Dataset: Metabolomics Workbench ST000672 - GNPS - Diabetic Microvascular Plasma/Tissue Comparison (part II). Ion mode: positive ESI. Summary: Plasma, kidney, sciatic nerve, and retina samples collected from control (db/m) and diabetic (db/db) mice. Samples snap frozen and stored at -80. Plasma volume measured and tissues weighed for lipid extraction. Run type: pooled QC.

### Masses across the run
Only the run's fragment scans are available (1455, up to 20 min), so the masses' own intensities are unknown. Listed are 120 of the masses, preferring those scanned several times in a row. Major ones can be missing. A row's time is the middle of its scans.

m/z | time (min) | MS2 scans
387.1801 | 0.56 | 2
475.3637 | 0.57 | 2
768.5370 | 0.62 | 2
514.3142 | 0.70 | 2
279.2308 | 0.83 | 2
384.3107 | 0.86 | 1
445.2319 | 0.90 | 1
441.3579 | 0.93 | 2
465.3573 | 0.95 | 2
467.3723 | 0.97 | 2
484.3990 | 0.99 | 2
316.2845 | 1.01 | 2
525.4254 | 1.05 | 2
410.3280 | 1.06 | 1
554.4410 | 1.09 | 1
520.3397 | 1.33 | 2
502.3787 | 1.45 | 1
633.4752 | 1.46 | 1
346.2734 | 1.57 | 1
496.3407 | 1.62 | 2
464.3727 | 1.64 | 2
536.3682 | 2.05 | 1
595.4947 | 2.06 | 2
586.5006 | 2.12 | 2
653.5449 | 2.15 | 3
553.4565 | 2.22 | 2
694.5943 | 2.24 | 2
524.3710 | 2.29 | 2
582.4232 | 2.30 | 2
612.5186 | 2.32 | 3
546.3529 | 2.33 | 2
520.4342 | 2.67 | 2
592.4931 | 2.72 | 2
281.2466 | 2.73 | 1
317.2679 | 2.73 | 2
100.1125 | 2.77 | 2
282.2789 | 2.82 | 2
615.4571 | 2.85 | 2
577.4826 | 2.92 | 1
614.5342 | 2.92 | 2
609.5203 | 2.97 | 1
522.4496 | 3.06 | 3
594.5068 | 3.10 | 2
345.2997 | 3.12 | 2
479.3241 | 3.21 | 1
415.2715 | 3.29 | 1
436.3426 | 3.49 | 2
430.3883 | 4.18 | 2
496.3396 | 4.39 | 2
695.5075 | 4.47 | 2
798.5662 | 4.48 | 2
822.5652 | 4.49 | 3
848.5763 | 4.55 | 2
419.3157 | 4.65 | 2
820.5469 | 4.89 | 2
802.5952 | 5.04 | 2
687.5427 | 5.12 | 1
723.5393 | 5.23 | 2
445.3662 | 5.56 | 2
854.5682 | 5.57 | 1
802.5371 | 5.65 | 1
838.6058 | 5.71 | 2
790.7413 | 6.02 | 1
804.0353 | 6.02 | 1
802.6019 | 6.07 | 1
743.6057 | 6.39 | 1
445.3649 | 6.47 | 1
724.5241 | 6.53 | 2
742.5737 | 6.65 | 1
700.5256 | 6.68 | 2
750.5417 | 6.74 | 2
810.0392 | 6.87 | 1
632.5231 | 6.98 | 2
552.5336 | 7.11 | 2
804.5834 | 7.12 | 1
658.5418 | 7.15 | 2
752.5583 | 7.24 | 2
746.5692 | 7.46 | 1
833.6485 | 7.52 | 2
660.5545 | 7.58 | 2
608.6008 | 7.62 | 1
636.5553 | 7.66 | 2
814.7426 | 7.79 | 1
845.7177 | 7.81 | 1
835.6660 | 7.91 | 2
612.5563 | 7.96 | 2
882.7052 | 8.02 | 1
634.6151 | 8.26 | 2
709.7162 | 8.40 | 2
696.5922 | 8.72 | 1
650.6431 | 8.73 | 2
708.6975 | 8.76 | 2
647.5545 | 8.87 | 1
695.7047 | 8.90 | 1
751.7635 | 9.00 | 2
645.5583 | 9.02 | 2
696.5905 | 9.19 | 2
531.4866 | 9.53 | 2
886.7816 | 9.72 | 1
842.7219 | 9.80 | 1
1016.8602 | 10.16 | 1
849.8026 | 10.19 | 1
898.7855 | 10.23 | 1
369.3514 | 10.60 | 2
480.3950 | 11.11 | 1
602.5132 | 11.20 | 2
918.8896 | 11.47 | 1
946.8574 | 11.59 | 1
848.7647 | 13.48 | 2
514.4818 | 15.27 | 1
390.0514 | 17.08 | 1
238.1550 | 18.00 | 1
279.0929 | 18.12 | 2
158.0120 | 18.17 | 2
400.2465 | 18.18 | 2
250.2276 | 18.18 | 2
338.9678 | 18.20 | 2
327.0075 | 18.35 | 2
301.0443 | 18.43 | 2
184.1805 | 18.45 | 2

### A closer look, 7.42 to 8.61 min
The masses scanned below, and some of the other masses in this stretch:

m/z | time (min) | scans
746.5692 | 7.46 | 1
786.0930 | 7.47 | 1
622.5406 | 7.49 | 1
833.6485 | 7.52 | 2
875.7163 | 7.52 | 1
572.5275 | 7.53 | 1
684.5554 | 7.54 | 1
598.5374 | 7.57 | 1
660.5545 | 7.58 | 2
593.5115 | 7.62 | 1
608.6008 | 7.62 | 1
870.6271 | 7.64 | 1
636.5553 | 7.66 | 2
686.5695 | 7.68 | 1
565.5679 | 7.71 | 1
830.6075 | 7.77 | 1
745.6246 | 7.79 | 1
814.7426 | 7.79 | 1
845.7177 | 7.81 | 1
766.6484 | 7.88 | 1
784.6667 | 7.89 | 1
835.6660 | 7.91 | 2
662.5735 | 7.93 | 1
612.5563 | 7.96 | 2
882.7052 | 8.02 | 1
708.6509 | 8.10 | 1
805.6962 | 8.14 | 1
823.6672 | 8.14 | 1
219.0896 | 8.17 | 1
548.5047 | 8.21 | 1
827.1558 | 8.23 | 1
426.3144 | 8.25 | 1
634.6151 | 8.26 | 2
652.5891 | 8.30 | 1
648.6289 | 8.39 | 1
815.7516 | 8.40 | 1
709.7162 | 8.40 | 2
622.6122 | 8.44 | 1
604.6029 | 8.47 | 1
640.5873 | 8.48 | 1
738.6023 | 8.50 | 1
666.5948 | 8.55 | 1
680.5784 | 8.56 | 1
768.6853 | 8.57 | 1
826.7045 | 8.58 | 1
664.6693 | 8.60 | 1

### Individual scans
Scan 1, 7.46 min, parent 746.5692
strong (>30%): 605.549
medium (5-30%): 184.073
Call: Fragments: 605.549 C39H73O4+, 184.073 C5H15NO4P+. Ion formula C41H81NO8P+; adduct and structure open. (p = 1.00)

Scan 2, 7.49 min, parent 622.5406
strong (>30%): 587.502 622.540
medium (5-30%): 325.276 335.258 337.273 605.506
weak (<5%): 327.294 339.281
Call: Peaks explained: 587.502 C38H67O4+, 337.273 C21H37O3+, 335.258 C21H35O3+, 325.276 C20H37O3+. Ion formula probably C38H72NO5+.

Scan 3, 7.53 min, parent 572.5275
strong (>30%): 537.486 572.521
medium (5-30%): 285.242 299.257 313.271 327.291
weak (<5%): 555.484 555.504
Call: Peaks explained: 537.486 C34H65O4+, 299.257 C18H35O3+, 285.242 C17H33O3+. Ion formula probably C34H70NO5+.

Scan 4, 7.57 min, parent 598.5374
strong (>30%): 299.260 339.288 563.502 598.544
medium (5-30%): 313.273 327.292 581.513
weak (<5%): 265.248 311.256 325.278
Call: Fragments: 563.502 C36H67O4+, 339.288 C21H39O3+, 299.260 C18H35O3+. The fragments point to diacylglycerol: DG 15:0_18:1, C36H68O5, [M+NH4]+. Chain lengths come from the fragments; sn-positions and double-bond positions are open.

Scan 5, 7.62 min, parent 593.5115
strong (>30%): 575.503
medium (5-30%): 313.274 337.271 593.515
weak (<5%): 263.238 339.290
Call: Peaks explained: 575.503 C37H67O4+, 313.274 C19H37O3+. Ion C37H69O5+, likely [M+H]+ of C37H68O5; structure open. (p = 1.00)

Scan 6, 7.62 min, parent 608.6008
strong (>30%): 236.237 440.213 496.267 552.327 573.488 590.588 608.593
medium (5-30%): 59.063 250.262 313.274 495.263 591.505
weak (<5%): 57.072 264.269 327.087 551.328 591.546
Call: Assigned product ions: 590.588 C39H76NO2+, 313.274 C19H37O3+, 236.237 C16H30N+. A weak lead: Cer 39:1;O2, C39H77NO3, [M+H]+.

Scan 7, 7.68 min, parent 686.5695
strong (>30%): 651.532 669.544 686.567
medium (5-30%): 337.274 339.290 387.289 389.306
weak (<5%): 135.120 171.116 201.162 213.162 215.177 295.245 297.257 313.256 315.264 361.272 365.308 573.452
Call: Assigned ions: 669.544 C43H73O5+, 651.532 C43H71O4+, 339.290 C21H39O3+. diacylglycerol; DG 40:6; C43H72O5; [M+NH4]+.

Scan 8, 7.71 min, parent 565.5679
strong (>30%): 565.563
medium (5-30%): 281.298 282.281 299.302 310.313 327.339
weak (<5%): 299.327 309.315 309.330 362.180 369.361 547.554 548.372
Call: Assigned ions: 547.554 C36H71N2O+, 327.339 C20H43N2O+, 310.313 C20H40NO+, 309.315 C21H41O+, 282.281 C18H36NO+. [M+H]+ of C36H72N2O2; probably N-[2-(hexadecanoylamino)ethyl]octadecanamide, CCCCCCCCCCCCCCCCCC(=O)NCCNC(=O)CCCCCCCCCCCCCCC or a near isomer. (p = 0.72)

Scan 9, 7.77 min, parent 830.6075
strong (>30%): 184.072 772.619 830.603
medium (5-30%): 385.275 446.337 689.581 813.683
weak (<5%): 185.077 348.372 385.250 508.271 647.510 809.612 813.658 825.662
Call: Ion formula C49H85NO7P+; adduct and structure open.

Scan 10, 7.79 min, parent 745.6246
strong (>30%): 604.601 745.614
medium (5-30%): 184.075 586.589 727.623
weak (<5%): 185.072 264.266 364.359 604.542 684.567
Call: Assigned product ions: 604.601 C40H78NO2+, 604.542 C35H75NO4P+, 184.075 C5H15NO4P+. Ion formula C42H86N2O6P+; adduct and structure open. (p = 1.00) Class: Organic phosphoric acids and derivatives.

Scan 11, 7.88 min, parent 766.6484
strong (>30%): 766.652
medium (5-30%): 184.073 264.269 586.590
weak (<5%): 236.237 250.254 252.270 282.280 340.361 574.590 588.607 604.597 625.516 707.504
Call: Neutral losses: C6H10O5 to 604.597, C6H12O6 to 586.590. No formula scored well. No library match.

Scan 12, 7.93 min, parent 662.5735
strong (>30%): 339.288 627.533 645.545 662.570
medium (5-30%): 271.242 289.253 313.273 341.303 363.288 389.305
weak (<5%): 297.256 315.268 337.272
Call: Assigned product ions: 645.545 C41H73O5+, 627.533 C41H71O4+, 339.288 C21H39O3+. Lipid: DG 38:4 (C41H72O5, [M+NH4]+). Sum composition; the individual chains are not resolved.

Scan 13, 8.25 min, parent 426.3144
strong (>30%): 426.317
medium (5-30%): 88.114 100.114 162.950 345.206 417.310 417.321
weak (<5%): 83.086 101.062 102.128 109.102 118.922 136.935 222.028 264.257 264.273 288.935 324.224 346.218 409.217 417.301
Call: Fragments with one fitting formula: 109.102 C8H13+, 102.128 C6H16N+, 83.086 C6H11+. No formula scored well. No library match.

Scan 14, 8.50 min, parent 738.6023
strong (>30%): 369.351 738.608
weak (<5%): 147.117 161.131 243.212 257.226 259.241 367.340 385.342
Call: [M+NH4]+ of C47H76O5; a weak lead is CCCCCC(O)C=CC1C(O)CC(=O)C1CC=CCCCC(=O)OC1CCC2(C)C(=CCC3C2CCC2(C)C(C(C)CCCC(C)C)CCC32)C1 or something close to it. (p = 0.51). Class: Steroids and steroid derivatives.
Chance of each structure for C47H76O5 [M+NH4]+:
- CCCCCC(O)C=CC1C(O)CC(=O)C1CC=CCCCC(=O)OC1CCC2(C)C(=CCC3C2CCC2(C)C(C(C)CCCC(C)C)CCC32)C1 (30%)
- other (70%)

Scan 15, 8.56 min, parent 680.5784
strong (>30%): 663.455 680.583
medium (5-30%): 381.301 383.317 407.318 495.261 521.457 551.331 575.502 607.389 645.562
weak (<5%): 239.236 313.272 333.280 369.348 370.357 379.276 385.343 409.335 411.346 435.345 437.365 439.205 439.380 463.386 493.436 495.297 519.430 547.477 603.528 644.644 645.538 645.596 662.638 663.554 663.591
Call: Assigned product ions: 575.502 C37H67O4+, 407.318 C25H43O4+, 383.317 C23H43O4+. Ion formula C41H78NO6+; adduct and structure open.

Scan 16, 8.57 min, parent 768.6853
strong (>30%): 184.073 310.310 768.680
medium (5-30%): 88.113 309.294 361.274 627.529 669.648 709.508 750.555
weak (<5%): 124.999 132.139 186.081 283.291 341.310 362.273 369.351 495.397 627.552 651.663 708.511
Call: Fragments with one fitting formula: 132.139 C7H18NO+, 88.113 C5H14N+. No formula scored well. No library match.

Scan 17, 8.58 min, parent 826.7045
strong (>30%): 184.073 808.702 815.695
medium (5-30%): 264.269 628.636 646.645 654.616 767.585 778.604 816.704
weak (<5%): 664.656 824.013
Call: Neutral losses: C6H12O6 to 646.645. Ion formula probably C49H97NO6P+. Another ion of the same compound would help confirm this. (p = 0.74)

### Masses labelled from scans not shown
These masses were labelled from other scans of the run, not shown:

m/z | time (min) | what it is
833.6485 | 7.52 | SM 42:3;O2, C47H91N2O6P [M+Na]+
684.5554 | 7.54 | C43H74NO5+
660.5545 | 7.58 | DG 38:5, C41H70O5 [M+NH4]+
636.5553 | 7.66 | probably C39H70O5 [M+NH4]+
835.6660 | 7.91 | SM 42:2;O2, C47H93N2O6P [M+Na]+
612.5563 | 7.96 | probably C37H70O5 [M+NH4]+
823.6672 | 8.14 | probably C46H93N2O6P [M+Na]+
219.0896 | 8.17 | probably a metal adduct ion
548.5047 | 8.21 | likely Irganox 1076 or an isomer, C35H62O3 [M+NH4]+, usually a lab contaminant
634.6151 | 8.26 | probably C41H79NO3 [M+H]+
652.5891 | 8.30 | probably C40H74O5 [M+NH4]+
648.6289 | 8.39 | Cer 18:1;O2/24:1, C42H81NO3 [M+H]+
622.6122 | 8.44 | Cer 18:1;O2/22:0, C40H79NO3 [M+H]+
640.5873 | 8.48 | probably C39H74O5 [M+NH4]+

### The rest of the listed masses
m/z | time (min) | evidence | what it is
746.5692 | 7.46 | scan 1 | C41H81NO8P+
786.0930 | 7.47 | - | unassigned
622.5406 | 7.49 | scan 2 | tentatively C38H72NO5+
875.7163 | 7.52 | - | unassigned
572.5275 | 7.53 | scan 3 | tentatively C34H70NO5+
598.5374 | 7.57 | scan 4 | DG 15:0_18:1, C36H68O5 [M+NH4]+
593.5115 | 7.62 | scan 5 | probably C37H68O5 [M+H]+
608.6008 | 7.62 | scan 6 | tentatively Cer 39:1;O2, C39H77NO3 [M+H]+
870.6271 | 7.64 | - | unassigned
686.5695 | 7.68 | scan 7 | DG 40:6, C43H72O5 [M+NH4]+
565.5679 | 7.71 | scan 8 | likely N-[2-(hexadecanoylamino)ethyl]octadecanamide or an isomer, C36H72N2O2 [M+H]+, usually a lab contaminant
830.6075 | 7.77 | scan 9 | probably C49H85NO7P+
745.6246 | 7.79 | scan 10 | C42H86N2O6P+
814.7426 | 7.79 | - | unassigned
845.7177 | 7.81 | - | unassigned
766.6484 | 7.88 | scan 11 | unassigned
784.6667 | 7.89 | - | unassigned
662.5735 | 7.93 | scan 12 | DG 38:4, C41H72O5 [M+NH4]+
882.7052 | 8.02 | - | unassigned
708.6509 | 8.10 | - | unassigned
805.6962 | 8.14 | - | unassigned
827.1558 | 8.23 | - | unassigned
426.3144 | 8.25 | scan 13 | unassigned
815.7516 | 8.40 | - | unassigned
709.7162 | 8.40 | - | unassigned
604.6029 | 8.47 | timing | probably [M+H-H2O]+ of the molecule that gives 622.6122 (Cer 18:1;O2/22:0)
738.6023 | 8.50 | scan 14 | tentatively CCCCCC(O)C=CC1C(O)CC(=O)C1CC=CCCCC(=O)OC1CCC2(C)C(=CCC3C2CCC2(C)C(C(C)CCCC(C)C)CCC32)C1 or an isomer, C47H76O5 [M+NH4]+
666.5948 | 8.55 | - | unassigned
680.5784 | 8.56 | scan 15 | probably C41H78NO6+
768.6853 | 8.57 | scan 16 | unassigned
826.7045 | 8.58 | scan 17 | tentatively C49H97NO6P+
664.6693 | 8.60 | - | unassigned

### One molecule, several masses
- At 8.44 min, 2 masses probably come from one molecule, Cer 18:1;O2/22:0 (C40H79NO3): 622.6122 [M+H]+ and 604.6029 [M+H-H2O]+.